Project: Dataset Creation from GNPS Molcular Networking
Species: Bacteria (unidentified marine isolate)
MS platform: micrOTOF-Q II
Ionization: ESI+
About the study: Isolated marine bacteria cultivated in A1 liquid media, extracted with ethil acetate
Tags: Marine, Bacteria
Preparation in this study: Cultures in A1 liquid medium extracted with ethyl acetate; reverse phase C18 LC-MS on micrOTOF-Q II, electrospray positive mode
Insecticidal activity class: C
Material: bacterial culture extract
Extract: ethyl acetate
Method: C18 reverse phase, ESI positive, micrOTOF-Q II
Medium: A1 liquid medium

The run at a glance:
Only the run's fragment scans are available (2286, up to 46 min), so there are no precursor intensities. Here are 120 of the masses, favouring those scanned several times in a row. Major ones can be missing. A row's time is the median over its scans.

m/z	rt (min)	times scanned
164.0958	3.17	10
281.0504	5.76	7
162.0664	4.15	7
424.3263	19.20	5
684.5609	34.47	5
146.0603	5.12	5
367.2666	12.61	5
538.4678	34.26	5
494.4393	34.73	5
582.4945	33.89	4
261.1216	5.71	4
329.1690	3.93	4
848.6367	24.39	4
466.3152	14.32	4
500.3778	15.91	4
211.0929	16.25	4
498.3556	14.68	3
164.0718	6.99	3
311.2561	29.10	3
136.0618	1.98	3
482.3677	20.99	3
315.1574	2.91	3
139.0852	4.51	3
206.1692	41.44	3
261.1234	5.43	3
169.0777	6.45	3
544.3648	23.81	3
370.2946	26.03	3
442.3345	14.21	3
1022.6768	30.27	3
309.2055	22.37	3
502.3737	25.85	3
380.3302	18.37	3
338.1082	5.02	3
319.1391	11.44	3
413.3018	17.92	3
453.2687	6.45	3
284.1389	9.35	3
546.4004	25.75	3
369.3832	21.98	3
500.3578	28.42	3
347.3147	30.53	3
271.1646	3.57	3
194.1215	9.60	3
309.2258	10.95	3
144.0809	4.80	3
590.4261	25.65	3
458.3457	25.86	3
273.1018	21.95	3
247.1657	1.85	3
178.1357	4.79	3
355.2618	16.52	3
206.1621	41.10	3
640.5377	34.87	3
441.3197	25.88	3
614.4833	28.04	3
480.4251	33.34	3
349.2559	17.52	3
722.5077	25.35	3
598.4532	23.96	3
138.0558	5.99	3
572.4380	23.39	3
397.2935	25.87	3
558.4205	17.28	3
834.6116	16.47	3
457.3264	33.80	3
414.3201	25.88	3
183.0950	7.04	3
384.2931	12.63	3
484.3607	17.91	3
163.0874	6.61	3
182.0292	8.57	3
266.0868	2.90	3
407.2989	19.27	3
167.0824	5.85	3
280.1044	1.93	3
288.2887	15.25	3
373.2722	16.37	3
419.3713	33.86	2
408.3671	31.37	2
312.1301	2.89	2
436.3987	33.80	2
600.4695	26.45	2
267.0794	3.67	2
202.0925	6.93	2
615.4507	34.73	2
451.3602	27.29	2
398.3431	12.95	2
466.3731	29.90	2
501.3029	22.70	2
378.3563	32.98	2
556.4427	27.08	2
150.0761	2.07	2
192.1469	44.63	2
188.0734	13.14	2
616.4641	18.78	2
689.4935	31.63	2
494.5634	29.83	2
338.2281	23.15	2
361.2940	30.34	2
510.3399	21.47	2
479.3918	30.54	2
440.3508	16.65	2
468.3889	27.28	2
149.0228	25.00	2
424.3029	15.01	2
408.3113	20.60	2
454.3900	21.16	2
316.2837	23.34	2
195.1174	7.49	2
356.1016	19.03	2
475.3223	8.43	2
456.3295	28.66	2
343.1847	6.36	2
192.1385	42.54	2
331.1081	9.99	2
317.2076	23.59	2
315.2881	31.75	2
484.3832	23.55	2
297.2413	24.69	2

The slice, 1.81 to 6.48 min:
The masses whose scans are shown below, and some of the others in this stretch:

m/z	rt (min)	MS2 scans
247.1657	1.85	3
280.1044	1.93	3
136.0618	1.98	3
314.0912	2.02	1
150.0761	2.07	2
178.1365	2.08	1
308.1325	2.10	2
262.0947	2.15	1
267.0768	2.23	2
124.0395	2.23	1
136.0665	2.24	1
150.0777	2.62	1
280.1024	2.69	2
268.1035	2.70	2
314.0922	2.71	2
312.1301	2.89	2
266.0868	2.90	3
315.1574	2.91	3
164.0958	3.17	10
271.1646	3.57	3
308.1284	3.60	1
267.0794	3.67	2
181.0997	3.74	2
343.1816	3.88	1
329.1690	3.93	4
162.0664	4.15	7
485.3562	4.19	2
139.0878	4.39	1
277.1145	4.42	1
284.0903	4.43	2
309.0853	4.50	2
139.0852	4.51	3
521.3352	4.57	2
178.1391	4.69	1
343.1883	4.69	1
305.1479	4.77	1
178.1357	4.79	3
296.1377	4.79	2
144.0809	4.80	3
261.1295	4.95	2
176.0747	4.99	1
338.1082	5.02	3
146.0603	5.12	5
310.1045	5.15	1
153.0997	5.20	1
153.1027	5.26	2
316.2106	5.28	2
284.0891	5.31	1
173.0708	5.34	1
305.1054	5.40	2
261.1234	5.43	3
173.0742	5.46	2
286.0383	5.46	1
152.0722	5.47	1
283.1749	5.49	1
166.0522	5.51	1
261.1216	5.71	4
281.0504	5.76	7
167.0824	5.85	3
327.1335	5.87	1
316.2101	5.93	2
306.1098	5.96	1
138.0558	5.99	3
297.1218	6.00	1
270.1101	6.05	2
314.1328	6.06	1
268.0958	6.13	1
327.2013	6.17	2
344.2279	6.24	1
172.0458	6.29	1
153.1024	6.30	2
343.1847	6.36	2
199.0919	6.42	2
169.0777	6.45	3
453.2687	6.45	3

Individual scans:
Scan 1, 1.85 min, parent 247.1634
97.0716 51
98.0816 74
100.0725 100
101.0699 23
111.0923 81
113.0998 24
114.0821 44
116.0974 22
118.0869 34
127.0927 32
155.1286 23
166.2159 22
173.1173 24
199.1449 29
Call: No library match. Formula: undetermined. Low-mass fragments fit 118.0869 C5H12NO2+, 111.0923 C6H11N2+, 101.0699 C4H9N2O+.

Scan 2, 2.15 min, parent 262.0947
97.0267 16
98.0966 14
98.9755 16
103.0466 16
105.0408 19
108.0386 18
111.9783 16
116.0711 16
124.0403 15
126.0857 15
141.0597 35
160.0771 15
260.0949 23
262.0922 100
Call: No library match. Formula: undetermined. Low-mass fragments fit 116.0711 C5H10NO2+, 98.0966 C6H12N+.

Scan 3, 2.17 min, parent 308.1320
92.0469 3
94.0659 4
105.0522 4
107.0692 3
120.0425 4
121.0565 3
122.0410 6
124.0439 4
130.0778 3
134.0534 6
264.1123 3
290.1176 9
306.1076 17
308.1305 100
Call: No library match. Formula: undetermined. Precursor loses H2O to 290.1176, C8H13NO5 to 105.0522. Low-mass fragments fit 107.0692 C4H11O3+, 94.0659 C6H8N+.

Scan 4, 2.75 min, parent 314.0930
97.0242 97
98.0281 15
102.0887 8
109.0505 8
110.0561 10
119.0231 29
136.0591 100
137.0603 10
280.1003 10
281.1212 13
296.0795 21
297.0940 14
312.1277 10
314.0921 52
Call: C11H16N5O4S+; most likely C11H15N5O4S as [M+H]+. No structure assigned. A better scan would help confirm this.
Ranked candidates for C11H15N5O4S [M+H]+:
0.15 5'-Deoxy-5'-(methylsulfinyl)adenosine, C[S+]([O-])CC1OC(n2cnc3c(N)ncnc32)C(O)C1O
0.06 Nc1ncnc2c1ncn2C1OC(COCS)C(O)C1O
0.03 CSC1(n2cnc3c(N)ncnc32)OC(CO)C(O)C1O
0.76 not listed

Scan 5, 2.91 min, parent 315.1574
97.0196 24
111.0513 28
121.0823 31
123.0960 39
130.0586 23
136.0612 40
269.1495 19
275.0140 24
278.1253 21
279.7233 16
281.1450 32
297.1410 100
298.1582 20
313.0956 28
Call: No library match. Formula: undetermined. Precursor loses CH2O2 to 269.1495.

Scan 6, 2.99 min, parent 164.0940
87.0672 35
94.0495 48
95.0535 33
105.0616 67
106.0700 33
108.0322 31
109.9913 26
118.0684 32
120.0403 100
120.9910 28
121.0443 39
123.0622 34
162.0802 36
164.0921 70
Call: Best ion formula, uncertain: C7H10N5+. Much of the strong signal is not assigned to this ion.

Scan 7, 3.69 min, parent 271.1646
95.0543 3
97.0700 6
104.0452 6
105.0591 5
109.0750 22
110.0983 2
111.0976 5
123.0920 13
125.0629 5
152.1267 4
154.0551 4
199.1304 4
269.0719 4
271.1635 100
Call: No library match. Tentative formulas, best first: C13H23N2O4+ 0.09. Low-mass fragments fit 123.0920 C7H11N2+.

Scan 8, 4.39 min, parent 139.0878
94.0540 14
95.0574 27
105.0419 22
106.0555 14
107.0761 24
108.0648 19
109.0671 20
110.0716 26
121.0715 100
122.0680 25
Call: Ion formula C7H11N2O+; adduct and structure open. A better scan would help confirm this. Much of the strong signal is not assigned to this ion.

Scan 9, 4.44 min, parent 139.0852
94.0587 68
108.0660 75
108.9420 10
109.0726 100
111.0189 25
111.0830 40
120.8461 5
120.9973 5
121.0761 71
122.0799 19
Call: Ion formula C7H11N2O+; adduct and structure open. A better scan would help confirm this.

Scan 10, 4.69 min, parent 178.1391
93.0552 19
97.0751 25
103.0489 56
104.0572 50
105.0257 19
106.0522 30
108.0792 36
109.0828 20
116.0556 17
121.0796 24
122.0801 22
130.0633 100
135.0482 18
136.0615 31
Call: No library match. Formula: undetermined.

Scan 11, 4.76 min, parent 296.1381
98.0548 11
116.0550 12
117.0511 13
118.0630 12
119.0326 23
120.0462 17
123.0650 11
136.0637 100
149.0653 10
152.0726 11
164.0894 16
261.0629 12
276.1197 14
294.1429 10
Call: [M+H]+ of C12H17N5O4; probably N6,N6-Dimethyladenosine, CN(C)c1ncnc2c1ncn2C1OC(CO)C(O)C1O or a near isomer. A better scan would help confirm this.
Ranked candidates for C12H17N5O4 [M+H]+:
0.43 N6,N6-Dimethyladenosine, CN(C)c1ncnc2c1ncn2C1OC(CO)C(O)C1O
0.57 not listed

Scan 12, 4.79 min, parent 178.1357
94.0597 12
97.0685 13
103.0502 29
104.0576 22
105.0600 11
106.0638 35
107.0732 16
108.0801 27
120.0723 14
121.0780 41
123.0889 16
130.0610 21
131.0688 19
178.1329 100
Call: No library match. Formula: undetermined.

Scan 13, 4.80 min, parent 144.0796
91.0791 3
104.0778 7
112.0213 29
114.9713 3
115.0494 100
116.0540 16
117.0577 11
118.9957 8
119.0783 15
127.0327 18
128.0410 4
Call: Best ion formula, uncertain: C10H10N+. A better scan would help confirm this. Much of the strong signal is not assigned to this ion.

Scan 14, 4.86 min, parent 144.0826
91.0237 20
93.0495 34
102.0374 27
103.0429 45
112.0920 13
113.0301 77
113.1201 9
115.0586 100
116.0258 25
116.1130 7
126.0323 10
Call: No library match. Tentative formulas, best first: C7H14NS+ 0.41.

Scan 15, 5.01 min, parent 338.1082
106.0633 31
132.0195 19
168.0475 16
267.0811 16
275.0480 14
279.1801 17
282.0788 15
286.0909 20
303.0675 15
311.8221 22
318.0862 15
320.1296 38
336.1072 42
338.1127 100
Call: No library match. Formula: undetermined. Precursor loses H2O + NH3 to 303.0675.

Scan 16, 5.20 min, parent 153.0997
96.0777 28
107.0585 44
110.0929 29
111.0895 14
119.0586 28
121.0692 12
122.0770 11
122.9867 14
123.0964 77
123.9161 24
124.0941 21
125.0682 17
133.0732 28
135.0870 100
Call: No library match. Formula: undetermined. Precursor loses C2H4 to 125.0682, C2H2O to 111.0895, HNCO to 110.0929.

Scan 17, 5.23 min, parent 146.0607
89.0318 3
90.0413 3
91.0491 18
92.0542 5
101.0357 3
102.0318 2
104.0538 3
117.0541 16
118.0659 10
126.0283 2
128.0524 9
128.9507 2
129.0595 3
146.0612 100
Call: Ion formula C9H8NO+; adduct and structure open. A better scan would help confirm this.

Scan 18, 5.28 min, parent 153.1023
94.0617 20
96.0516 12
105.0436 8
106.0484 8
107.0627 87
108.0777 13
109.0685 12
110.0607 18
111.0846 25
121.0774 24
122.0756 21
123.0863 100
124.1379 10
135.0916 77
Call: Assigned ions: 135.0916 C8H11N2+, 121.0774 C7H9N2+, 110.0607 C6H8NO+. C8H13N2O+; most likely C8H12N2O as [M+H]+. No structure assigned. Much of the strong signal is not assigned to this ion.

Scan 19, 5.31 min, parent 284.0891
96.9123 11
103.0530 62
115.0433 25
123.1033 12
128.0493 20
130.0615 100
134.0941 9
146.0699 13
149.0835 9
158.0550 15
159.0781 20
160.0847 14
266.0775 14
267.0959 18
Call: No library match. Tentative formulas, best first: C14H15NNaO4+ 0.15. Precursor loses H2O to 266.0775.

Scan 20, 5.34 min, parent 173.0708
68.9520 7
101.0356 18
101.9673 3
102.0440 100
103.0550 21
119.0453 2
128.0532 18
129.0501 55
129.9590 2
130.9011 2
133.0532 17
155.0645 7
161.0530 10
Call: Best ion formula, uncertain: C10H9N2O+. The call may need more than this one scan.

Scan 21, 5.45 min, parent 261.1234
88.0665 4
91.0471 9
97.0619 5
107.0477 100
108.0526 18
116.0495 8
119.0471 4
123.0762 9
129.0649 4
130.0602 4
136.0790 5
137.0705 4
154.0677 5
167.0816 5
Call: Assigned product ions: 123.0762 C3H11N2O3+, 107.0477 C7H7O+. Tentatively cyclo(tyrosyl-prolyl), O=C1NC(Cc2ccc(O)cc2)C(=O)N2CCCC12 or a related isomer (C14H16N2O3, [M+H]+).

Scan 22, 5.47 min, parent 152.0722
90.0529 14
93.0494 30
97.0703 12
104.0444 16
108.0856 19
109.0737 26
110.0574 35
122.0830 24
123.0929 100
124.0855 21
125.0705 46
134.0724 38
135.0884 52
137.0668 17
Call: Best ion formula, uncertain: C8H10NO2+. A better scan would help confirm this. Much of the strong signal is not assigned to this ion.

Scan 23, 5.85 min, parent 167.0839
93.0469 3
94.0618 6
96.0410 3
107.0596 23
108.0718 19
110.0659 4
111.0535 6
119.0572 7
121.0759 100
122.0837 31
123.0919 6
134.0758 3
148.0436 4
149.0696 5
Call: Fragment formulas: 123.0919 C7H11N2+, 121.0759 C7H9N2+, 111.0535 C5H7N2O+, 107.0596 C6H7N2+. C8H11N2O2+; most likely C8H10N2O2 as [M+H]+. No structure assigned.

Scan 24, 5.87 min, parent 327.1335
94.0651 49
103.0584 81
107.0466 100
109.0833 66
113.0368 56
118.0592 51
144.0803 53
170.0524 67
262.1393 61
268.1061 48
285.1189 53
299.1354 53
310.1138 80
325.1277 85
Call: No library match. Formula: undetermined. Precursor loses CO to 299.1354, C2H2O to 285.1189.

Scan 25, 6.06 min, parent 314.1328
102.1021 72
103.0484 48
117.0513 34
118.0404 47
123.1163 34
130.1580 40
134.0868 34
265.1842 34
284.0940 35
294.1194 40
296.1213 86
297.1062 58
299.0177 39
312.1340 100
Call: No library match. Formula: undetermined. Precursor loses NH3 to 297.1062, H2O to 296.1213. Low-mass fragments fit 130.1580 C8H20N+, 103.0484 C3H7N2O2+, 102.1021 C4H12N3+.

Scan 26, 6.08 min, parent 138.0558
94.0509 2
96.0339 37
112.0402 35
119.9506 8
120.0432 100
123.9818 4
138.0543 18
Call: Fragments: 120.0432 C7H6NO+, 112.0402 C5H6NO2+. Ion formula C7H8NO2+; adduct and structure open.

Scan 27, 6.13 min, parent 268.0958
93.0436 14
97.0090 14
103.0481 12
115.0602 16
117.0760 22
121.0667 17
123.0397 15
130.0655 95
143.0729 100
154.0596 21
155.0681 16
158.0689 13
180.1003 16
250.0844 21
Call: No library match. Formula: undetermined. Precursor loses H2O to 250.0844. Low-mass fragments fit 103.0481 C3H7N2O2+.

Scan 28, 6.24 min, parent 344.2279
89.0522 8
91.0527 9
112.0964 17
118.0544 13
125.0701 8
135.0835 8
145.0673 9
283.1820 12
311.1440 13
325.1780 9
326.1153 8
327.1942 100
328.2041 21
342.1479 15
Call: Best ion formula, uncertain: C14H34NO8+. A better scan would help confirm this.

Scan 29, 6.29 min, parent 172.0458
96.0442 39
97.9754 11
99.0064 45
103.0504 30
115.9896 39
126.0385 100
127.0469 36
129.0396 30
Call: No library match. Formula: undetermined. Precursor loses HNCO to 129.0396, CH2O2 to 126.0385.

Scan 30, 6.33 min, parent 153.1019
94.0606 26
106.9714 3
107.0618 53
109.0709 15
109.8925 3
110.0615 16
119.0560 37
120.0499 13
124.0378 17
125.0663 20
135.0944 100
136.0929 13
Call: C8H13N2O+; most likely C8H12N2O as [M+H]+. No structure assigned.

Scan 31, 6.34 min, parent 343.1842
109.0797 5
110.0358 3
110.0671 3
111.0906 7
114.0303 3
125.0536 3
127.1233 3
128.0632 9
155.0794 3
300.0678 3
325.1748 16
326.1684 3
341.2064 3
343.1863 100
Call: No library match. Tentative formulas, best first: C16H27N2O6+ 0.28; C14H28N2NaO6+ 0.10. Low-mass fragments fit 127.1233 C7H15N2+.

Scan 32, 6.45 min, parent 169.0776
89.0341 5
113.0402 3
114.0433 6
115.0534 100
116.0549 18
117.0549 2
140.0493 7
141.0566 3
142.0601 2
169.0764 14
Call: Fragments: 140.0493 C10H6N+, 115.0534 C9H7+. C11H9N2+; most likely C11H8N2 as [M+H]+. No structure assigned. Class: Indoles and derivatives.
Ranked candidates for C11H8N2 [M+H]+:
0.06 Norharman, c1ccc2c(c1)[nH]c1cnccc12
0.05 Carboline, c1ccc2c(c1)[nH]c1ncccc12
0.89 not listed

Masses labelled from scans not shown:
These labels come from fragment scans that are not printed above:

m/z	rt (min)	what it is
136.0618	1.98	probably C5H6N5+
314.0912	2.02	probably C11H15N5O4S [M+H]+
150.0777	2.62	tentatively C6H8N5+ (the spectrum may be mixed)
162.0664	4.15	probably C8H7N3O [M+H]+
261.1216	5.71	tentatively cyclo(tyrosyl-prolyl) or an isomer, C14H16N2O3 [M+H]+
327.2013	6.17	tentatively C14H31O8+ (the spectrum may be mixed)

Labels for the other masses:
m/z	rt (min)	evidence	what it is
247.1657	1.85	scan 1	not assigned
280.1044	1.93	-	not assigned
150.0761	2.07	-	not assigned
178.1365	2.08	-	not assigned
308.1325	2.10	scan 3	not assigned
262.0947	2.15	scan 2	not assigned
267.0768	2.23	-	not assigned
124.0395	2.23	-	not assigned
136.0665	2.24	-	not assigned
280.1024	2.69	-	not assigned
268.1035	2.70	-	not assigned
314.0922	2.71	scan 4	probably C11H15N5O4S [M+H]+
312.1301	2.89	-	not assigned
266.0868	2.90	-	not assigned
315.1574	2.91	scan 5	not assigned
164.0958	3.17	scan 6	tentatively C7H10N5+ (the spectrum may be mixed)
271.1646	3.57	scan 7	not assigned
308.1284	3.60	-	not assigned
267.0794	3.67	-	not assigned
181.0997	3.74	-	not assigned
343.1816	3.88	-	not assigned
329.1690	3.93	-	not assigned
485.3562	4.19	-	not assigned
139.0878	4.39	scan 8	probably C7H11N2O+ (the spectrum may be mixed)
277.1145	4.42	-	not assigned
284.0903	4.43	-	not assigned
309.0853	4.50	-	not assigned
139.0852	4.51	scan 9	probably C7H11N2O+
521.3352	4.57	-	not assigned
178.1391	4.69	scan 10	not assigned
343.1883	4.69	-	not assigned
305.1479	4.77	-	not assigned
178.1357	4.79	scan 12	not assigned
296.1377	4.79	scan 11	likely N6,N6-Dimethyladenosine or an isomer, C12H17N5O4 [M+H]+
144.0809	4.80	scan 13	tentatively C10H10N+ (the spectrum may be mixed)
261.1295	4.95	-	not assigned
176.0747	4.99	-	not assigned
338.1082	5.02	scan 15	not assigned
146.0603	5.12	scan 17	probably C9H8NO+
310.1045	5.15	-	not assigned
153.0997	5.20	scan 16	not assigned
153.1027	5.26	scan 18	probably C8H12N2O [M+H]+ (the spectrum may be mixed)
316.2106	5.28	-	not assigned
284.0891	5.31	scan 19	not assigned
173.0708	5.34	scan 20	tentatively C10H9N2O+
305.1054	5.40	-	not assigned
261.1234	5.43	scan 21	tentatively cyclo(tyrosyl-prolyl) or an isomer, C14H16N2O3 [M+H]+
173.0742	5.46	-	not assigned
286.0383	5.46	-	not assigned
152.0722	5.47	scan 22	tentatively C8H10NO2+ (the spectrum may be mixed)
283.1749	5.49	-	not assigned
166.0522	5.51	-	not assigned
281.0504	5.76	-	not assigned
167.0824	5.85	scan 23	probably C8H10N2O2 [M+H]+
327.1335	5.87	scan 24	not assigned
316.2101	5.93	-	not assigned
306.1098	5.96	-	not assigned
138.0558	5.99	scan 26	C7H8NO2+
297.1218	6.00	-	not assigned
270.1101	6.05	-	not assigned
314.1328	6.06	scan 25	not assigned
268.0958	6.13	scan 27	not assigned
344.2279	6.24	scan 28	tentatively C14H34NO8+
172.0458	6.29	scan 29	not assigned
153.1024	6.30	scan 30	probably C8H12N2O [M+H]+
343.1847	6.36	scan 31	not assigned
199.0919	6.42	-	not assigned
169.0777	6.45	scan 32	probably C11H8N2 [M+H]+
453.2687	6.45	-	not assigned